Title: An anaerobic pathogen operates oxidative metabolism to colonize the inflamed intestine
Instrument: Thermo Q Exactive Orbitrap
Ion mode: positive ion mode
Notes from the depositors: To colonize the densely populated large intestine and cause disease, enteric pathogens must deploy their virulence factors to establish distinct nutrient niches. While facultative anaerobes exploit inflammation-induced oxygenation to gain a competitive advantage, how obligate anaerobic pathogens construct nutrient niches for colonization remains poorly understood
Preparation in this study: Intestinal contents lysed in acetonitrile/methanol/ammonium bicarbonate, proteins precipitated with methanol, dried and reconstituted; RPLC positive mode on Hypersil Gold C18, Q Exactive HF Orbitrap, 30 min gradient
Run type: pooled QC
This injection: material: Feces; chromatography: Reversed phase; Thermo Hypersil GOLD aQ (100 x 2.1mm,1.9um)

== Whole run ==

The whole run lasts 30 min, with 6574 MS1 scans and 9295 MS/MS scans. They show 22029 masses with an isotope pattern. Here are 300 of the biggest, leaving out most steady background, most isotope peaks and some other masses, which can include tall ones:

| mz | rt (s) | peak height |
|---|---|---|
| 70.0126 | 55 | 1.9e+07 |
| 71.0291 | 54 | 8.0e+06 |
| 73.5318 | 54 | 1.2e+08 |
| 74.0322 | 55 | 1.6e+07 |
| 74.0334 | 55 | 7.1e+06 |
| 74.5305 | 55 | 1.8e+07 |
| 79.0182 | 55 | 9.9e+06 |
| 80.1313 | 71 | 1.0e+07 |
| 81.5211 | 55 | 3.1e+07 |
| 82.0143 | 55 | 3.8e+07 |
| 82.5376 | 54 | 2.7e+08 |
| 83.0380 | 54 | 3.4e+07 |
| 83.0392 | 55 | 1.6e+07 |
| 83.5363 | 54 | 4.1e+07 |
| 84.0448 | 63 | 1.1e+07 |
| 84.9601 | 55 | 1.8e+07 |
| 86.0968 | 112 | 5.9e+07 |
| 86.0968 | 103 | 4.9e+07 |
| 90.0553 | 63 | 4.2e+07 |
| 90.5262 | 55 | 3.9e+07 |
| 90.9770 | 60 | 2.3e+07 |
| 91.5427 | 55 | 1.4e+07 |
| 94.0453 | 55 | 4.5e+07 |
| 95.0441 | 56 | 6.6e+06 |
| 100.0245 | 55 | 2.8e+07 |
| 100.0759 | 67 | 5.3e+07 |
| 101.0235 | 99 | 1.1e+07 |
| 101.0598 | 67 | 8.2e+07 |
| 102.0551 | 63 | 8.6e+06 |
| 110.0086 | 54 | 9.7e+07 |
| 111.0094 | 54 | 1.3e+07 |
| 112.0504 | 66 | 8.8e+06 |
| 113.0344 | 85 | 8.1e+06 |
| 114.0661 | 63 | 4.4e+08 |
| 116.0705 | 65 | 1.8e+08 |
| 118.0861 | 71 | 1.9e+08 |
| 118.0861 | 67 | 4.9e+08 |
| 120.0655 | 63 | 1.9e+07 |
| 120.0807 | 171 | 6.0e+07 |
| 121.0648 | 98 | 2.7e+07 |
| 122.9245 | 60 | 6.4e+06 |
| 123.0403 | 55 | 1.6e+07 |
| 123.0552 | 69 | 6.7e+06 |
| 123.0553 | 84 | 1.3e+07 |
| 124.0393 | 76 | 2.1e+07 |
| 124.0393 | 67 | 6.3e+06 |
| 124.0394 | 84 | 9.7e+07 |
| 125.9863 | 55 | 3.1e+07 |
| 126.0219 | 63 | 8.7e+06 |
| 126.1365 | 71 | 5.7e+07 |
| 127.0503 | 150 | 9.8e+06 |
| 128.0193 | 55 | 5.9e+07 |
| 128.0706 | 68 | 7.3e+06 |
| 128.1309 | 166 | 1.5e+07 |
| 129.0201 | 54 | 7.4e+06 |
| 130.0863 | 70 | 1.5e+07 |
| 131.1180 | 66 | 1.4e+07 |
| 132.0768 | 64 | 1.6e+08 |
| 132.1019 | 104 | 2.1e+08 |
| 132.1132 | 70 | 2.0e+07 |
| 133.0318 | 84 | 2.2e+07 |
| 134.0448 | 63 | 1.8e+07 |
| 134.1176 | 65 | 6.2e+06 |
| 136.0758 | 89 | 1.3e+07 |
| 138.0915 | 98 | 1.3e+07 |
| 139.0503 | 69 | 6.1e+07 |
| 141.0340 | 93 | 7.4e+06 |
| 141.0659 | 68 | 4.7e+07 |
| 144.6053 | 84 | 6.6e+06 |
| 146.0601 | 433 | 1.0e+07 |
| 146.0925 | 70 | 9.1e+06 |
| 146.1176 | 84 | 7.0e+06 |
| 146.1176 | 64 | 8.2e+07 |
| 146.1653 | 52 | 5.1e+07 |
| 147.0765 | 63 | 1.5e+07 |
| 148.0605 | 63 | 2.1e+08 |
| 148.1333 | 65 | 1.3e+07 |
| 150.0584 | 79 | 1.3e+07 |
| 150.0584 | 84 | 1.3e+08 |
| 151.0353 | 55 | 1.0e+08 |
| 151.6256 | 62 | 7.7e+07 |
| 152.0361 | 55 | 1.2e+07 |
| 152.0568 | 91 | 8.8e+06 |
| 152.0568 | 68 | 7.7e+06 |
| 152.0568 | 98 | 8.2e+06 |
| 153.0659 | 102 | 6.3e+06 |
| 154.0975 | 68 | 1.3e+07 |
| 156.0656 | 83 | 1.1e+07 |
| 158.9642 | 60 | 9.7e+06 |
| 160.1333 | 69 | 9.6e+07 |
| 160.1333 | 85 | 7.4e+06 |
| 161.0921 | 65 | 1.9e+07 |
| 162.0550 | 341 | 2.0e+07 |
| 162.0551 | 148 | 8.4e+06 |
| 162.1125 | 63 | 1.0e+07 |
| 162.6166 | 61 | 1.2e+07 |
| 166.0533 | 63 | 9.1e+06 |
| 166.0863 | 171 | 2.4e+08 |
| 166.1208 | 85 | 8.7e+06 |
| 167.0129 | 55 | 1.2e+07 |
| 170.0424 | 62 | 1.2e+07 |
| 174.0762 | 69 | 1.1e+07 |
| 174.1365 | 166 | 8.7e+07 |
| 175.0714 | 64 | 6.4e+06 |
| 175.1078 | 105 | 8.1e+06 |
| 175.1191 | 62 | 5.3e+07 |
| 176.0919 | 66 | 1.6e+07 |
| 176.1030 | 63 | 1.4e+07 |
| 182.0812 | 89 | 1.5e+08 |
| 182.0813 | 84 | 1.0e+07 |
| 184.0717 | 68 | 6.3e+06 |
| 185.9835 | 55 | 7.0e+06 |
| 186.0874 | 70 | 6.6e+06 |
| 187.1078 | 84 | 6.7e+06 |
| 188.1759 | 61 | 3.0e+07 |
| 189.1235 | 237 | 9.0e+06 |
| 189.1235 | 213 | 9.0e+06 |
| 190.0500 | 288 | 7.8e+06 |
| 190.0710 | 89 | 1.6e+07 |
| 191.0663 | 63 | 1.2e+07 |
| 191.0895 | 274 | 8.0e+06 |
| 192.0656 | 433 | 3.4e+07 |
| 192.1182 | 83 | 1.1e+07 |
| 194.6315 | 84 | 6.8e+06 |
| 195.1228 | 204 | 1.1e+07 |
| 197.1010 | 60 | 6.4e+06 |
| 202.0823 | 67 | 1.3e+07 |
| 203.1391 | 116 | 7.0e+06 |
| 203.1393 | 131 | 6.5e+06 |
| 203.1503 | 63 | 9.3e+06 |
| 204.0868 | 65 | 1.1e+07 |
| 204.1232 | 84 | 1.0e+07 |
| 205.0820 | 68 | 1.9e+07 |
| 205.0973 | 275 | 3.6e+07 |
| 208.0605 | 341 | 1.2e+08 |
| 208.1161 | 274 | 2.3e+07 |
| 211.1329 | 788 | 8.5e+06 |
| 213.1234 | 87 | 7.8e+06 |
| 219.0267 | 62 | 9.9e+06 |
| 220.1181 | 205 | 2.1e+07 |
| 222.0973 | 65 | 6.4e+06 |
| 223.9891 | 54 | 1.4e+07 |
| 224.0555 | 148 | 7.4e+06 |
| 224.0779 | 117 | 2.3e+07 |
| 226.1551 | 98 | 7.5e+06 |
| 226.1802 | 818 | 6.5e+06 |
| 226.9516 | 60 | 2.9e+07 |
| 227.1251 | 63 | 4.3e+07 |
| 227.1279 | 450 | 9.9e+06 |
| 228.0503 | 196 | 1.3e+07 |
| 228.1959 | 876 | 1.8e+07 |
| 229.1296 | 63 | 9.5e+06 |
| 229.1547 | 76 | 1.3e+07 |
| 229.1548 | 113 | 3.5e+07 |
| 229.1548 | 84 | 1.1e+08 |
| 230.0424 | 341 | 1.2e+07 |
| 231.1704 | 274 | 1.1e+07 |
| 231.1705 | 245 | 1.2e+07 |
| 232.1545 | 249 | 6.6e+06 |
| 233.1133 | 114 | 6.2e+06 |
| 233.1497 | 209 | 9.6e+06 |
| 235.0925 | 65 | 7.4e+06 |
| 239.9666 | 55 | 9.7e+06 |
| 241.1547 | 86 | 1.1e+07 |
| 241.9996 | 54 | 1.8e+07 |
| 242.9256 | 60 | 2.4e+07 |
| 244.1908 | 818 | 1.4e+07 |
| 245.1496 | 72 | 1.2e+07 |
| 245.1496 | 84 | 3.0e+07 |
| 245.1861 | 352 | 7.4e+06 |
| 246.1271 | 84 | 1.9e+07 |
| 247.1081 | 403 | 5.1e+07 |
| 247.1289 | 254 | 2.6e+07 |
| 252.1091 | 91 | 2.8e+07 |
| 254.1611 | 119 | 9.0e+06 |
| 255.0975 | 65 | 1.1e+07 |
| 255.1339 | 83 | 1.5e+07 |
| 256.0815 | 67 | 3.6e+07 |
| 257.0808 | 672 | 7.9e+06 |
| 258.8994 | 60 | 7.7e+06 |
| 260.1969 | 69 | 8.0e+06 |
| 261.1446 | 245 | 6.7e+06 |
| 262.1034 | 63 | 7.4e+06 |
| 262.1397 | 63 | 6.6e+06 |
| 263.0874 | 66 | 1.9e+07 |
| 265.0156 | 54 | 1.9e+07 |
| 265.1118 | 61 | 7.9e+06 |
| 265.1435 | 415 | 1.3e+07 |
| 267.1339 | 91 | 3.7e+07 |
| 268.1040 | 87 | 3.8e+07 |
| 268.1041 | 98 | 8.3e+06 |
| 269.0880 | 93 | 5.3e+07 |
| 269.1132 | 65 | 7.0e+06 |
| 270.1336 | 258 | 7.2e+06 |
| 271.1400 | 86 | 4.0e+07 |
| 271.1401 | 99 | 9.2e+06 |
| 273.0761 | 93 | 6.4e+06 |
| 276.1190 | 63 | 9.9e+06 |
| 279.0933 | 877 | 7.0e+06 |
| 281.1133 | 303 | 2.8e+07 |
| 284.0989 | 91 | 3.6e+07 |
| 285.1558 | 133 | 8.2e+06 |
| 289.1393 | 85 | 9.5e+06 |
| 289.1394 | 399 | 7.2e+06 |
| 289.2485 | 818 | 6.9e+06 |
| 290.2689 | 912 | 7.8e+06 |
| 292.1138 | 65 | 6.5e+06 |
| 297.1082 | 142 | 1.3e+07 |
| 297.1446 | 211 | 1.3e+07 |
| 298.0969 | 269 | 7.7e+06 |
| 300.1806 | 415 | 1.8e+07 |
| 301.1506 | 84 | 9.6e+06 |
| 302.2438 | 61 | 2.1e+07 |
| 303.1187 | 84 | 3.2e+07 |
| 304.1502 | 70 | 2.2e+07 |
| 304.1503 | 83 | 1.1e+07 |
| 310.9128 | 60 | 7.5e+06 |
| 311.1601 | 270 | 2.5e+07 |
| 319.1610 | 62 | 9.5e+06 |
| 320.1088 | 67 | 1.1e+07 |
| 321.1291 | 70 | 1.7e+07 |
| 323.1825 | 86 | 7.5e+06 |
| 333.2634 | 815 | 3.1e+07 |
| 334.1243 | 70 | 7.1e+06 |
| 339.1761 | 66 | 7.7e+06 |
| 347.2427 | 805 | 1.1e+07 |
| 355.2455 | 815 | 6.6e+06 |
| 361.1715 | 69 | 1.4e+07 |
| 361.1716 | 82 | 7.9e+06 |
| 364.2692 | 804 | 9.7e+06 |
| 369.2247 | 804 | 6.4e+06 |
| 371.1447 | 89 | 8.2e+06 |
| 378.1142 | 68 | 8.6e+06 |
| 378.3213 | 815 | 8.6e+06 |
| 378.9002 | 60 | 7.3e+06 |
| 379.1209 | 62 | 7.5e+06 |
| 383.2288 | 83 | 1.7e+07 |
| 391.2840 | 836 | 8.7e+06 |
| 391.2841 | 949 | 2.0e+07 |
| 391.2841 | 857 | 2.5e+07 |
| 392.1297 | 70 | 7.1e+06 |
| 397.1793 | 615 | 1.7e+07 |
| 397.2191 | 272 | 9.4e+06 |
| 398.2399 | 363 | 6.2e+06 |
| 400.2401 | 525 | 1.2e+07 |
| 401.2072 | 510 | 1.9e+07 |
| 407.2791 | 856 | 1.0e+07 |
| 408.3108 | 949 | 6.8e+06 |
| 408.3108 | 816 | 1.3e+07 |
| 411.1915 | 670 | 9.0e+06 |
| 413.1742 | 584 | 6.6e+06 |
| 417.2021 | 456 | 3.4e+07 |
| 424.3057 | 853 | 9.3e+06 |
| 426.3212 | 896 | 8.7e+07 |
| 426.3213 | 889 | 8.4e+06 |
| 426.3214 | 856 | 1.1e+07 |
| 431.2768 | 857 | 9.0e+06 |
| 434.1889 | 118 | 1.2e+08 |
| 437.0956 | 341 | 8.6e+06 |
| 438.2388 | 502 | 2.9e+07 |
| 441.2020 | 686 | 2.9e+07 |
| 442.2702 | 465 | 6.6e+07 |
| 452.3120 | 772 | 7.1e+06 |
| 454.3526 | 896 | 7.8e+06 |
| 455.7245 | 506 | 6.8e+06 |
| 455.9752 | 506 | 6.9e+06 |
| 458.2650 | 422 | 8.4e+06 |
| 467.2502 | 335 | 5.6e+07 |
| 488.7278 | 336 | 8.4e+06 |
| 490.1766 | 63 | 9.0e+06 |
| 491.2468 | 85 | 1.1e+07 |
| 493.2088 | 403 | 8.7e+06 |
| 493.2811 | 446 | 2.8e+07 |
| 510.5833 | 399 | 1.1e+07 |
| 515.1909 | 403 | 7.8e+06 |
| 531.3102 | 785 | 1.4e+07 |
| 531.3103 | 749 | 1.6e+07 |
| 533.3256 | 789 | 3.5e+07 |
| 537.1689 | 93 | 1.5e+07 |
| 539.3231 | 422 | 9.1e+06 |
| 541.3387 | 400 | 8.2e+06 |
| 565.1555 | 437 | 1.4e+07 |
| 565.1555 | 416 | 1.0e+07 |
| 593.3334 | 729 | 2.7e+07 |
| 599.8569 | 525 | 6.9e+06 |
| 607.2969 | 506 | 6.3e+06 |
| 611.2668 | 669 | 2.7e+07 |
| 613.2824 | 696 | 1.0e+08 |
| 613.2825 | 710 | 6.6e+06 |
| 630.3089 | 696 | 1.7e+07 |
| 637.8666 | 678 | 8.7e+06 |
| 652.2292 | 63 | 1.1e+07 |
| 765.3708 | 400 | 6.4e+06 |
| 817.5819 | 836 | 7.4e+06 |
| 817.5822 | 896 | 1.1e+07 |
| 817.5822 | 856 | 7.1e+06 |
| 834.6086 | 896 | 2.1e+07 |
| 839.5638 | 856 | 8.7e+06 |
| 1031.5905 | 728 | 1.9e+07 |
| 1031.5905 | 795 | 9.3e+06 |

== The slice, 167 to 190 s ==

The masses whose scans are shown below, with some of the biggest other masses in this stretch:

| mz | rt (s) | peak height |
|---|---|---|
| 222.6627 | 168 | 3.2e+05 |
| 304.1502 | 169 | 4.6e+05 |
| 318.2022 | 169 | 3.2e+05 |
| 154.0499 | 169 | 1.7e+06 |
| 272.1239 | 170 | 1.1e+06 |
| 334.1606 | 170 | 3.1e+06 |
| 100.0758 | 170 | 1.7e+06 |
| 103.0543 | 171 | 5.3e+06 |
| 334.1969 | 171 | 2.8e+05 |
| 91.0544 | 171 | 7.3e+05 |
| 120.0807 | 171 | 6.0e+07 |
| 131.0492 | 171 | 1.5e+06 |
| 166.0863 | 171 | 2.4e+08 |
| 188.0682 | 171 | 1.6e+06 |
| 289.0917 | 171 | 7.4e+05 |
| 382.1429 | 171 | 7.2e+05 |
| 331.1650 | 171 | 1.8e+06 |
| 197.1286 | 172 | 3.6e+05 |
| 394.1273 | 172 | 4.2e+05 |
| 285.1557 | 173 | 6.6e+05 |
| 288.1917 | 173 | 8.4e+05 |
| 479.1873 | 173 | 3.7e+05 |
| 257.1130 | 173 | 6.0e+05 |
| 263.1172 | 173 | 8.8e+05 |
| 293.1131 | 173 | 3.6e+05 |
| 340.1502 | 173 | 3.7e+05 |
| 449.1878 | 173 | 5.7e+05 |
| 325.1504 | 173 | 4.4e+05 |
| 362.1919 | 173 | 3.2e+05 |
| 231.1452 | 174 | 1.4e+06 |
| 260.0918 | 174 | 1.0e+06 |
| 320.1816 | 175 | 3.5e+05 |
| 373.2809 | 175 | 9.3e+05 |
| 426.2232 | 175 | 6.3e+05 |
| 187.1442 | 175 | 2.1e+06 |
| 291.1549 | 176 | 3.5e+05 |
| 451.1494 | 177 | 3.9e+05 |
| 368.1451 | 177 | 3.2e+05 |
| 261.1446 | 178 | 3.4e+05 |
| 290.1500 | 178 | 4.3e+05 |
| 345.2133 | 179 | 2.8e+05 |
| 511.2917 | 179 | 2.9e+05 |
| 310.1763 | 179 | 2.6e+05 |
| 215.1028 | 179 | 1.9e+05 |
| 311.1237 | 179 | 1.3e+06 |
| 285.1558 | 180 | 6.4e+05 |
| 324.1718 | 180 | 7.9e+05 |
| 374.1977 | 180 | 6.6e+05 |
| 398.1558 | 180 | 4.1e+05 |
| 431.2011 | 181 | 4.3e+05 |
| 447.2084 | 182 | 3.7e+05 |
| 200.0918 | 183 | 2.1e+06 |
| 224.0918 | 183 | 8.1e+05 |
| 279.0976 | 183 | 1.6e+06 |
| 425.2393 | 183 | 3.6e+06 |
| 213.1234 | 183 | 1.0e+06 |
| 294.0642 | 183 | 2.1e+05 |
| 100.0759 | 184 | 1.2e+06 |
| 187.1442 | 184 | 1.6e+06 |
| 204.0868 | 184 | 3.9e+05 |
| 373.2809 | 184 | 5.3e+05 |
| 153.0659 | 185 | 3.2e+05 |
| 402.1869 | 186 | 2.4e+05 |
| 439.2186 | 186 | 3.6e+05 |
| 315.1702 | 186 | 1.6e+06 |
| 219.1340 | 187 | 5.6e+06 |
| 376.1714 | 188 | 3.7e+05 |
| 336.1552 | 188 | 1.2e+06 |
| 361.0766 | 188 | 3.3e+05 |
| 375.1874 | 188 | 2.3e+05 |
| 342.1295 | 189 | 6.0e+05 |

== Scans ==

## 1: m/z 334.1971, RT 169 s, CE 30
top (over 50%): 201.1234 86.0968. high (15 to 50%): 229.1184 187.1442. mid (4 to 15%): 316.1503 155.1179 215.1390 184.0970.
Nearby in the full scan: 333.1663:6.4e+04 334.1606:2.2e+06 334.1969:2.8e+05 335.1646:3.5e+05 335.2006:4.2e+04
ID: Ion C14H28N3O6+, likely [M+H]+ of C14H27N3O6; structure open. Confidence 0.99.

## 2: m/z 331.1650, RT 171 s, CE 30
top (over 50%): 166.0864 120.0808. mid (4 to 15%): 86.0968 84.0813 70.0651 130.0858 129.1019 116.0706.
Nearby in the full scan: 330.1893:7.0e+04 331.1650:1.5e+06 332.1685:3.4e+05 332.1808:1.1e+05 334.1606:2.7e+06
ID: Peaks explained: 166.0864 C9H12NO2+, 120.0808 C8H10N+. Composition C18H23N2O4+; not identified further. Confidence 1.00. Likely class: Carboxylic acids and derivatives.

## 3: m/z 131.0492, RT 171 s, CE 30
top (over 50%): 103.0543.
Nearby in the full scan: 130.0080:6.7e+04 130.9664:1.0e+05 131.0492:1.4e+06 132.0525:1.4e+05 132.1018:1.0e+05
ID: Composition C9H7O+; not identified further. Confidence 1.00.

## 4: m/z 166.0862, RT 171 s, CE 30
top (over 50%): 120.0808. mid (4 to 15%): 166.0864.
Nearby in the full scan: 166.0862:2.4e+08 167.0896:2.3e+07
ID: [M+H]+ of Phenylalanine (C9H11NO2); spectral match. O=C(O)C(N)Cc1ccccc1

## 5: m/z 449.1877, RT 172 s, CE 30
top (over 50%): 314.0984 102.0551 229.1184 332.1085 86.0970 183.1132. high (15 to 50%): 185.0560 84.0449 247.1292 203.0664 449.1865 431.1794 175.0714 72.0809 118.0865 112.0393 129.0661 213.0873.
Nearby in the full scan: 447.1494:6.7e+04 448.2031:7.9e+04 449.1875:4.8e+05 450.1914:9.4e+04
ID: Fragment formulas: 332.1085 C12H18N3O8+, 314.0984 C12H16N3O7+, 229.1184 C10H17N2O4+, 102.0551 C4H8NO2+. Ion C17H29N4O10+, likely [M+H]+ of C17H28N4O10; structure open. Confidence 0.98.

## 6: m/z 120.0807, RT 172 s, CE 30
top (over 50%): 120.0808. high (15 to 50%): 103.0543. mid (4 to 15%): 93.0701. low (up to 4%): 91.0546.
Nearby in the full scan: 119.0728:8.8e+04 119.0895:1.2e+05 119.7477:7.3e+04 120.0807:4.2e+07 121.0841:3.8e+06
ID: Comes out with scan 4, whose fragments include this mass, so it may be a piece formed before the scan. From this scan alone: Fragment formulas: 103.0543 C8H7+, 93.0701 C7H9+, 91.0546 C7H7+. Composition C8H10N+; not identified further. Possibly formed in the source. Confidence 1.00.

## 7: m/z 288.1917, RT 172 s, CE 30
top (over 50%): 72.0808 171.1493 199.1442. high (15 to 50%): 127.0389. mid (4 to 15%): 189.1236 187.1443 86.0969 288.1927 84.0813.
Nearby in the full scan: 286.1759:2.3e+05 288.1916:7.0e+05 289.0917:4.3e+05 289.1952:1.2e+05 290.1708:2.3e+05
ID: Assigned ions: 199.1442 C10H19N2O2+, 189.1236 C8H17N2O3+, 187.1443 C9H19N2O2+, 171.1493 C9H19N2O+, 127.0389 C6H7O3+, 72.0808 C4H10N+. Ion C13H26N3O4+, likely [M+H]+ of C13H25N3O4; structure open. Confidence 0.97.
Ranked candidates for C13H25N3O4 [M+H]+: Val-Val-Ala, CC(NC(=O)C(NC(=O)C(N)C(C)C)C(C)C)C(=O)O, p=27%; Val-Ala-Val, CC(NC(=O)C(N)C(C)C)C(=O)NC(C(=O)O)C(C)C, p=7%; something else, p=66%

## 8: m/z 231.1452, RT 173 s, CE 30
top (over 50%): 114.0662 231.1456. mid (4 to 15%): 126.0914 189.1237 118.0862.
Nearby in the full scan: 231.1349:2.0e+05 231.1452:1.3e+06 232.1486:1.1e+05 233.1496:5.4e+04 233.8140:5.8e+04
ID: Ion C9H19N4O3+, likely [M+H]+ of C9H18N4O3; structure open. Confidence 0.98. Likely class: Carboxylic acids and derivatives.

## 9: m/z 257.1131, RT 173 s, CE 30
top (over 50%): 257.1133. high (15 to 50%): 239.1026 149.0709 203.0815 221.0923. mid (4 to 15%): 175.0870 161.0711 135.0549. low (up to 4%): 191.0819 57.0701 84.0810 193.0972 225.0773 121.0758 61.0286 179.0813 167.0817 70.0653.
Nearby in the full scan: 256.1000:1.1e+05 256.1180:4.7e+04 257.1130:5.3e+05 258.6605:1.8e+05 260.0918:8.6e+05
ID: Fragment formulas: 239.1026 C11H15N2O4+, 221.0923 C11H13N2O3+, 203.0815 C11H11N2O2+, 175.0870 C10H11N2O+, 161.0711 C9H9N2O+, 149.0709 C8H9N2O+. Ion C11H17N2O5+, likely [M+H]+ of C11H16N2O5; structure open. Confidence 0.86.

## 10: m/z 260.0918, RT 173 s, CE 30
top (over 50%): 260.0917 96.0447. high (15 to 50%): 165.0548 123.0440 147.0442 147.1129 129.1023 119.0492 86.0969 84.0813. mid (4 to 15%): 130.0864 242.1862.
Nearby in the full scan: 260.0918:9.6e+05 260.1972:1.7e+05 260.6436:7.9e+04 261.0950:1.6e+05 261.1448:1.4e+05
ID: Ion C14H14NO4+, likely [M]+ of C14H14NO4; structure open. Confidence 0.79.
Ranked candidates for C14H14NO4 [M]+: O=C(O)C(Cc1ccc(O)cc1)[n+]1cccc(O)c1 (in silico), p=21%; something else, p=79%

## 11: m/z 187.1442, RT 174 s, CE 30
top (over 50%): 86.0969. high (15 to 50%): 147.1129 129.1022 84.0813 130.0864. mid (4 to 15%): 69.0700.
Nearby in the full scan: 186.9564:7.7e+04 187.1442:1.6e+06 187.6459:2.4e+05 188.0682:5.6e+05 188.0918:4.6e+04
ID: Assigned ions: 147.1129 C6H15N2O2+, 129.1022 C6H13N2O+, 86.0969 C5H12N+, 84.0813 C5H10N+. Ion C9H19N2O2+, likely [M+H]+ of C9H18N2O2; structure open. Confidence 0.80.

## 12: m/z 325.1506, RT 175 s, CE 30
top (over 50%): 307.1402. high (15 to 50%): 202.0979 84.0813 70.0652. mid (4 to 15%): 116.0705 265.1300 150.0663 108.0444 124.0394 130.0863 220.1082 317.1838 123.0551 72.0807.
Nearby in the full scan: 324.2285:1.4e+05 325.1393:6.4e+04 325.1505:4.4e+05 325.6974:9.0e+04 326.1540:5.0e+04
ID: Assigned product ions: 307.1402 C14H19N4O4+, 202.0979 C11H12N3O+. Tentative composition C14H21N4O5+. Confidence 0.78.

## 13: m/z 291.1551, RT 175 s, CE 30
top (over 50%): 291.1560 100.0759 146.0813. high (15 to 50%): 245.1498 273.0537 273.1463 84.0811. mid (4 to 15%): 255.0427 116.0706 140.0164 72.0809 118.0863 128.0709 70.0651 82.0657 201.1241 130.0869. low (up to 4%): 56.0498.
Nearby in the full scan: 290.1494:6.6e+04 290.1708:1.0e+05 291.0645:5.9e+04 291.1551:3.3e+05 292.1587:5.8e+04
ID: Composition C12H23N2O6+; not identified further. Confidence 0.98.

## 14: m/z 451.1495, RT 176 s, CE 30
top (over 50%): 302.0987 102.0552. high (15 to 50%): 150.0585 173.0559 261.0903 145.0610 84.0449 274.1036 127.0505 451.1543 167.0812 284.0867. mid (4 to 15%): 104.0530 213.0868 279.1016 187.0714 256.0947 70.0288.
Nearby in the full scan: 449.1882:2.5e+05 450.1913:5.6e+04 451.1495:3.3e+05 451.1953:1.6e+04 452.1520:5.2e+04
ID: Assigned product ions: 302.0987 C11H16N3O7+, 261.0903 C10H17N2O4S+, 173.0559 C6H9N2O4+, 150.0585 C5H12NO2S+, 145.0610 C5H9N2O3+, 102.0552 C4H8NO2+. Ion C16H27N4O9S+, likely [M+H]+ of C16H26N4O9S; structure open. Confidence 1.00. Likely class: Polypeptides.
Ranked candidates for C16H26N4O9S [M+H]+: CSCCC(NC(=O)C(CCC(=O)O)NC(=O)CNC(=O)C(N)CC(=O)O)C(=O)O (in silico), p=13%; something else, p=87%

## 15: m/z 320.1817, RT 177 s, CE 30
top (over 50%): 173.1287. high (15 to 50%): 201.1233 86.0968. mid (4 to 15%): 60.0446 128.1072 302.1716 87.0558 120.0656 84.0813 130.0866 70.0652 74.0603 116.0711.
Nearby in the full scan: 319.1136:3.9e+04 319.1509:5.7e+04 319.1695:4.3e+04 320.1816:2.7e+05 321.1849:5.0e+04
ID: Fragments: 201.1233 C9H17N2O3+, 173.1287 C8H17N2O2+. Ion C13H26N3O6+, likely [M+H]+ of C13H25N3O6; structure open. Confidence 0.98. Likely class: Polypeptides.

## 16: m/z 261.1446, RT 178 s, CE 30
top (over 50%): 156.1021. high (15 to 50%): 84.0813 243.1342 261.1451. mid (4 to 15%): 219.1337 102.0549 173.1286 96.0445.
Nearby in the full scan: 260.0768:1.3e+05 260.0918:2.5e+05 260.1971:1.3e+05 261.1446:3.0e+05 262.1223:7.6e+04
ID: Ion C11H21N2O5+, likely [M+H]+ of C11H20N2O5; structure open. Confidence 0.97. Likely class: Carboxylic acids and derivatives.
Ranked candidates for C11H20N2O5 [M+H]+: CC(=O)NC(CCCCNC(=O)C(C)O)C(=O)O (in silico), p=13%; something else, p=87%

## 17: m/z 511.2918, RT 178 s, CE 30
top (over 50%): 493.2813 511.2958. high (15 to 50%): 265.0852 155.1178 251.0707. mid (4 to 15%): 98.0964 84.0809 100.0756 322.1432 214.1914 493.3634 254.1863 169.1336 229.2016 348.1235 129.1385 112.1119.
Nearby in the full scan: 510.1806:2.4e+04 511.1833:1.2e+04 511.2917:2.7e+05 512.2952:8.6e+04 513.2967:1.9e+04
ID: Precursor loses H2O to 493.2813. Tentative formulas, best first: C28H39N4O5+, score 0.63. The first would be C28H38N4O5 as [M+H]+. Under C28H39N4O5+: assigned ions: 493.2813 C28H37N4O4+, 251.0707 C16H11O3+, 155.1178 C8H15N2O+. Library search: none.

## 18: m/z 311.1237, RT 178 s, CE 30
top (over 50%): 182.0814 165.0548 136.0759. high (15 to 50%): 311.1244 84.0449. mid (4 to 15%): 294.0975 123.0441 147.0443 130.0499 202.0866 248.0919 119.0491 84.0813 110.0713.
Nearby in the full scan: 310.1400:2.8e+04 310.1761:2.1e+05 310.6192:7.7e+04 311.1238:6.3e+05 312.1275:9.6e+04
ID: C14H18N2O6, seen as [M+H]+. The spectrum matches Glutamyltyrosine, NC(CCC(=O)NC(Cc1ccc(O)cc1)C(=O)O)C(=O)O (MSI level 2). (Organic acids and derivatives / Carboxylic acids and derivatives)

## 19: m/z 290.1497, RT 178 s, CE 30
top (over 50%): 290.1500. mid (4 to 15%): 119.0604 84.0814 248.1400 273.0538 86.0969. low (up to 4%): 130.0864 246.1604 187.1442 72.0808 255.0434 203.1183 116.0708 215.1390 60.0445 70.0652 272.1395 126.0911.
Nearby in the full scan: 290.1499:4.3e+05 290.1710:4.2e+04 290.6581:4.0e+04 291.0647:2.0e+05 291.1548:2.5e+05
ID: Precursor loses H2O to 272.1395, C2H2O to 248.1400, CO2 to 246.1604. Small ions: 130.0864 C6H12NO2+, 119.0604 C7H7N2+, 116.0708 C5H10NO2+, 86.0969 C5H12N+, 72.0808 C4H10N+. Possible markers: 86.0969 (leucine or isoleucine immonium). No confident formula. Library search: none.

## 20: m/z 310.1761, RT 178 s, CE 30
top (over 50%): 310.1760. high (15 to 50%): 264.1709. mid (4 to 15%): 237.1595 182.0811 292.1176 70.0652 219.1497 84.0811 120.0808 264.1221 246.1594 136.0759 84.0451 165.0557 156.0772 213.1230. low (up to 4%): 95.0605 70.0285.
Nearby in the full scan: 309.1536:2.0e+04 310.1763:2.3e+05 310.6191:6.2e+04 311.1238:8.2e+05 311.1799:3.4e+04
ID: Ion C15H24N3O4+, likely [M+H]+ of C15H23N3O4; structure open. Confidence 0.95.

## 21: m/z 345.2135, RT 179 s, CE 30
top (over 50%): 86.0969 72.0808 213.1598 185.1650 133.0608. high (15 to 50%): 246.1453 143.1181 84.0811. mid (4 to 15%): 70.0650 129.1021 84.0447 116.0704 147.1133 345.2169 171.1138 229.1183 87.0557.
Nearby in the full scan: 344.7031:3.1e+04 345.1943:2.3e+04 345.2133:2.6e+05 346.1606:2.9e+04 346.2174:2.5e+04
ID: Ion C15H29N4O5+, likely [M+H]+ of C15H28N4O5; structure open. Confidence 0.98.
Ranked candidates for C15H28N4O5 [M+H]+: Val-Leu-Asn, CC(C)CC(NC(=O)C(N)C(C)C)C(=O)NC(CC(N)=O)C(=O)O, p=21%; Val-Ile-Asn, CCC(C)C(NC(=O)C(N)C(C)C)C(=O)NC(CC(N)=O)C(=O)O, p=8%; something else, p=71%

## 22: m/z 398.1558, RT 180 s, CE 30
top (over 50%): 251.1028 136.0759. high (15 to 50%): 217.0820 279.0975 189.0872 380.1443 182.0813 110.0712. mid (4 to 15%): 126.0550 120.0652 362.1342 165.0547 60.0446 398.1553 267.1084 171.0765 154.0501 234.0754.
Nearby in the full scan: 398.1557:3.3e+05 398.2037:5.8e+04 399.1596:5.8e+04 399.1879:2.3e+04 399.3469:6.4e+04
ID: Fragments: 279.0975 C13H15N2O5+, 251.1028 C12H15N2O4+, 217.0820 C8H13N2O5+, 136.0759 C8H10NO+. [M+H]+ of C17H23N3O8; a weak lead is Asp-Tyr-Thr, CC(O)C(NC(=O)C(Cc1ccc(O)cc1)NC(=O)C(N)CC(=O)O)C(=O)O or something close to it. Confidence 0.52.

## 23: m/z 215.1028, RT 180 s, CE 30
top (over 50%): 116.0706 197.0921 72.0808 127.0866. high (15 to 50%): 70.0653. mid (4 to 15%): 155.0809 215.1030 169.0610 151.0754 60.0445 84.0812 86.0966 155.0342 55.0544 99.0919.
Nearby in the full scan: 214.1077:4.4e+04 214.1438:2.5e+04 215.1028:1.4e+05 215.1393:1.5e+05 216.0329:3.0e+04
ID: Ion C9H15N2O4+, likely [M+H]+ of C9H14N2O4; structure open. Confidence 0.98. Likely class: Carboxylic acids and derivatives.
Ranked candidates for C9H14N2O4 [M+H]+: Cairomycin A, CC(C)C1NC(=O)C(CC(=O)O)NC1=O, p=24%; something else, p=76%

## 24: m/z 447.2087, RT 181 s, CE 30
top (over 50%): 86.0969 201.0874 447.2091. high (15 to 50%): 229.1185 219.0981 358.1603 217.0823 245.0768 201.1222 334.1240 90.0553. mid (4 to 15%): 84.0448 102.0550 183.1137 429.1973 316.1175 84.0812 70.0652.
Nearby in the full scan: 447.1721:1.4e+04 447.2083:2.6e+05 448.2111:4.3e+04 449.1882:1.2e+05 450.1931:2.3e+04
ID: Ion C18H31N4O9+, likely [M+H]+ of C18H30N4O9; structure open. Confidence 0.99. Likely class: Polypeptides.
Ranked candidates for C18H30N4O9 [M+H]+: CCC(C)C(N)C(=O)NC(CC(=O)O)C(=O)NC(CCC(=O)O)C(=O)NC(C)C(=O)O (in silico), p=15%; something else, p=85%

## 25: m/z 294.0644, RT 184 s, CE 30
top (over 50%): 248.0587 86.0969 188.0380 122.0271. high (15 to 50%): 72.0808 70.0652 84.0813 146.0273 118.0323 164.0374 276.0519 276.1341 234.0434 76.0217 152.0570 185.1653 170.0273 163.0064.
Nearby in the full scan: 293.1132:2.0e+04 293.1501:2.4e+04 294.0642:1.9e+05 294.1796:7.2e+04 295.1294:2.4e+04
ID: Ion C10H16NO7S+, likely [M+H]+ of C10H15NO7S; structure open. Confidence 0.99. Likely class: Carboxylic acids and derivatives.

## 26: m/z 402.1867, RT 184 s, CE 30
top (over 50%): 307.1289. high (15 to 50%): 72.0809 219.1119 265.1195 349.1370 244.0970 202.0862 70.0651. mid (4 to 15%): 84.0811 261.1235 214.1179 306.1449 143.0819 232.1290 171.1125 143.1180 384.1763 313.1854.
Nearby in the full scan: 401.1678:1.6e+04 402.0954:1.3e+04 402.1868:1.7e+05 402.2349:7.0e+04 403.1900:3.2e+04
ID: Assigned product ions: 307.1289 C15H19N2O5+, 265.1195 C13H17N2O4+, 244.0970 C14H14NO3+, 202.0862 C12H12NO2+, 72.0809 C4H10N+, 70.0651 C4H8N+. Tentative composition C17H28N3O8+. Confidence 0.78.

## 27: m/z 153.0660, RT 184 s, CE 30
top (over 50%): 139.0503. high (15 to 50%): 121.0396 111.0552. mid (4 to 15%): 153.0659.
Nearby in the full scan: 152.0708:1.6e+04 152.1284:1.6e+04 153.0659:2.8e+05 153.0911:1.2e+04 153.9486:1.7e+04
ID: Composition C7H9N2O2+; not identified further. Confidence 1.00.

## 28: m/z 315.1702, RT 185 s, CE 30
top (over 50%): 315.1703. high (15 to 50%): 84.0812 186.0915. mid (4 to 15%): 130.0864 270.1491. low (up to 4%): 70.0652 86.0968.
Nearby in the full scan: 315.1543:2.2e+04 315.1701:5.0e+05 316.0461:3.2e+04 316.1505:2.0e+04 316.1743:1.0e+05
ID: Assigned ions: 270.1491 C17H20NO2+, 186.0915 C12H12NO+, 130.0864 C6H12NO2+, 84.0812 C5H10N+. Composition C18H23N2O3+; not identified further. Confidence 0.98.

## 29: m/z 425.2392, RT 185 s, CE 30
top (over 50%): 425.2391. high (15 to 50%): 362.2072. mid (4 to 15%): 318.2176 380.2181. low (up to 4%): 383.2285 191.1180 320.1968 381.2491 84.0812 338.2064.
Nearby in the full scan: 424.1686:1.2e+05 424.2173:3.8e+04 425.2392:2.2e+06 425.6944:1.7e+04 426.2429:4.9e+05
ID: Composition C20H33N4O6+; not identified further. Confidence 0.99. Likely class: Carboxylic acids and derivatives.

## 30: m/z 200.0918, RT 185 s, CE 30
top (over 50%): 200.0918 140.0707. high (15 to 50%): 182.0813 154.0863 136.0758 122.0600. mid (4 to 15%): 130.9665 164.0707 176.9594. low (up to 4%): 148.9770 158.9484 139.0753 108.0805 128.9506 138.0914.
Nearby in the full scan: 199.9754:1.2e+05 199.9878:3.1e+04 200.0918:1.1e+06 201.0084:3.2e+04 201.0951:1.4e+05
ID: Composition C9H14NO4+; not identified further. Confidence 0.99.
Ranked candidates for C9H13NO4 [M+H]+: 2-(4-acetyl-5-methyl-2-oxopyrrolidin-3-yl)acetic acid, CC(=O)C1C(C)NC(=O)C1CC(=O)O, p=12%; something else, p=88%

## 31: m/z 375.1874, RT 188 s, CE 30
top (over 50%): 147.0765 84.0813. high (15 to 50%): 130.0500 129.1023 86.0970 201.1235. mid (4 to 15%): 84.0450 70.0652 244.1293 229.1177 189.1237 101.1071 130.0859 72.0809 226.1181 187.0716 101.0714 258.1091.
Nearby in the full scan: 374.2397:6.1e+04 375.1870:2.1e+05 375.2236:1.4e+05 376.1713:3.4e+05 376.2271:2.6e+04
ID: Fragments: 147.0765 C5H11N2O3+, 84.0813 C5H10N+. [M+H]+ of C15H26N4O7; a weak lead is Leu-Asp-Gln, CC(C)CC(N)C(=O)NC(CC(=O)O)C(=O)NC(CCC(N)=O)C(=O)O or something close to it. Confidence 0.50.

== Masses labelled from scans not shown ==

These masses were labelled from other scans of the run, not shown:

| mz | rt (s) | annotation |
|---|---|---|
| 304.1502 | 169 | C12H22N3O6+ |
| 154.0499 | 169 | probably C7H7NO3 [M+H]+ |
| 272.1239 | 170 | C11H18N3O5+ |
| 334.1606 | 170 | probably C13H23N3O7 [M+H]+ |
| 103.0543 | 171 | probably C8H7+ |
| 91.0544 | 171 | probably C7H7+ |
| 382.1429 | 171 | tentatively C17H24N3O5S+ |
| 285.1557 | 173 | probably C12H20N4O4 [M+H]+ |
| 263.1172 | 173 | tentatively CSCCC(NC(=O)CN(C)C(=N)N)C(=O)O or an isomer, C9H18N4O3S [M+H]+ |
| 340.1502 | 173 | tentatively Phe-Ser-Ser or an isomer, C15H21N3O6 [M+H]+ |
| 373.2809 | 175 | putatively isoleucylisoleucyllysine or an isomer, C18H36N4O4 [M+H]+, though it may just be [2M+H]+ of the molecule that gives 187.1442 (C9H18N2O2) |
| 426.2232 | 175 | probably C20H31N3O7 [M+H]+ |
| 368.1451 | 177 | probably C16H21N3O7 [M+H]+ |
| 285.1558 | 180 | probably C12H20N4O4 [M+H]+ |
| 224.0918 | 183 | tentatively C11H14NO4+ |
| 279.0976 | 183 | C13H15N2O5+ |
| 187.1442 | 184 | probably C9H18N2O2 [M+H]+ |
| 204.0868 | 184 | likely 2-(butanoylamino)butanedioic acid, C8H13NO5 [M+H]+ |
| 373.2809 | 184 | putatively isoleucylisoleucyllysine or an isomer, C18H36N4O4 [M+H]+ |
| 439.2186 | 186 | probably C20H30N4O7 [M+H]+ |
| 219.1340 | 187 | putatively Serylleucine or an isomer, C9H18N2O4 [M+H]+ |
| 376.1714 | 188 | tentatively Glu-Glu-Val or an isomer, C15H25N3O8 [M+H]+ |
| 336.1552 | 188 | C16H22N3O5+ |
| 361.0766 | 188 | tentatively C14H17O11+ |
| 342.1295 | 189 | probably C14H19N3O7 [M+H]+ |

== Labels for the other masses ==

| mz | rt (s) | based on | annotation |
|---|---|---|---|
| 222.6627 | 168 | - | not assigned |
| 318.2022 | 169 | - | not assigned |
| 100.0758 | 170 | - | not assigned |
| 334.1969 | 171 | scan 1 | probably C14H27N3O6 [M+H]+ |
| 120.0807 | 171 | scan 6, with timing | C8H10N+, probably an in-source fragment of the molecule that gives 166.0863 (putatively Phenylalanine) |
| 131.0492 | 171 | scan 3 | C9H7O+ |
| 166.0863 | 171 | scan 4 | putatively Phenylalanine, C9H11NO2 [M+H]+ |
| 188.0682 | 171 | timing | probably [M+Na]+ of the molecule that gives 166.0863 (putatively Phenylalanine) |
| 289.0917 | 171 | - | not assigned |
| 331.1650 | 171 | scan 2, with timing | probably [2M+H]+ of the molecule that gives 166.0863 (putatively Phenylalanine) |
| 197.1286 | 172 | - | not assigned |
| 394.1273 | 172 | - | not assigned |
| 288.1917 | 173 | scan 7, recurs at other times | probably C13H25N3O4 [M+H]+ (perhaps background, or a peak's tail) |
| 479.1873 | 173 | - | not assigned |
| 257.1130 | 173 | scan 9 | probably C11H16N2O5 [M+H]+ |
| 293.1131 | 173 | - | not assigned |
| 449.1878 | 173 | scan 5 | probably C17H28N4O10 [M+H]+ |
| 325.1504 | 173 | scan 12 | tentatively C14H21N4O5+ |
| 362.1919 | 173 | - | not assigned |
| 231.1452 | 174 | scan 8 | probably C9H18N4O3 [M+H]+ |
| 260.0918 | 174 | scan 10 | probably C14H14NO4 [M]+ |
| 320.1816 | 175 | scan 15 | probably C13H25N3O6 [M+H]+ |
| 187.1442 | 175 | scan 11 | probably C9H18N2O2 [M+H]+ |
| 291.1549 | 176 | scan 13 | C12H23N2O6+ |
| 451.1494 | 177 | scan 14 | probably C16H26N4O9S [M+H]+ |
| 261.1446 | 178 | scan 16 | probably C11H20N2O5 [M+H]+ |
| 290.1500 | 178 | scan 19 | not assigned |
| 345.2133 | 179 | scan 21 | probably C15H28N4O5 [M+H]+ |
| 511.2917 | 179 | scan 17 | not assigned |
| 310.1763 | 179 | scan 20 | probably C15H23N3O4 [M+H]+ |
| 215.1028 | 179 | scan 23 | probably C9H14N2O4 [M+H]+ |
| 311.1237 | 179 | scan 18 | putatively Glutamyltyrosine, C14H18N2O6 [M+H]+ |
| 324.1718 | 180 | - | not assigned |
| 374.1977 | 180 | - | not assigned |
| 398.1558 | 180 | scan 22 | tentatively Asp-Tyr-Thr or an isomer, C17H23N3O8 [M+H]+ |
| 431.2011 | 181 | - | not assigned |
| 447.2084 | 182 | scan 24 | probably C18H30N4O9 [M+H]+ |
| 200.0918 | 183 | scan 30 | C9H14NO4+ |
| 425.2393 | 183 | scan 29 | C20H33N4O6+ |
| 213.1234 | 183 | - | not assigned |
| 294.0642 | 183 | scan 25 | probably C10H15NO7S [M+H]+ |
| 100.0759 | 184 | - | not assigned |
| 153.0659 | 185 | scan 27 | C7H9N2O2+ |
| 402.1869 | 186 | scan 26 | tentatively C17H28N3O8+ |
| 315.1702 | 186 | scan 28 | C18H23N2O3+ |
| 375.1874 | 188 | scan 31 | tentatively Leu-Asp-Gln or an isomer, C15H26N4O7 [M+H]+ |

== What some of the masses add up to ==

- At 171 s, 4 masses probably come from one molecule, putatively Phenylalanine (C9H11NO2): 166.0863 [M+H]+, 188.0682 [M+Na]+, 331.1650 [2M+H]+ and 120.0807 fragment.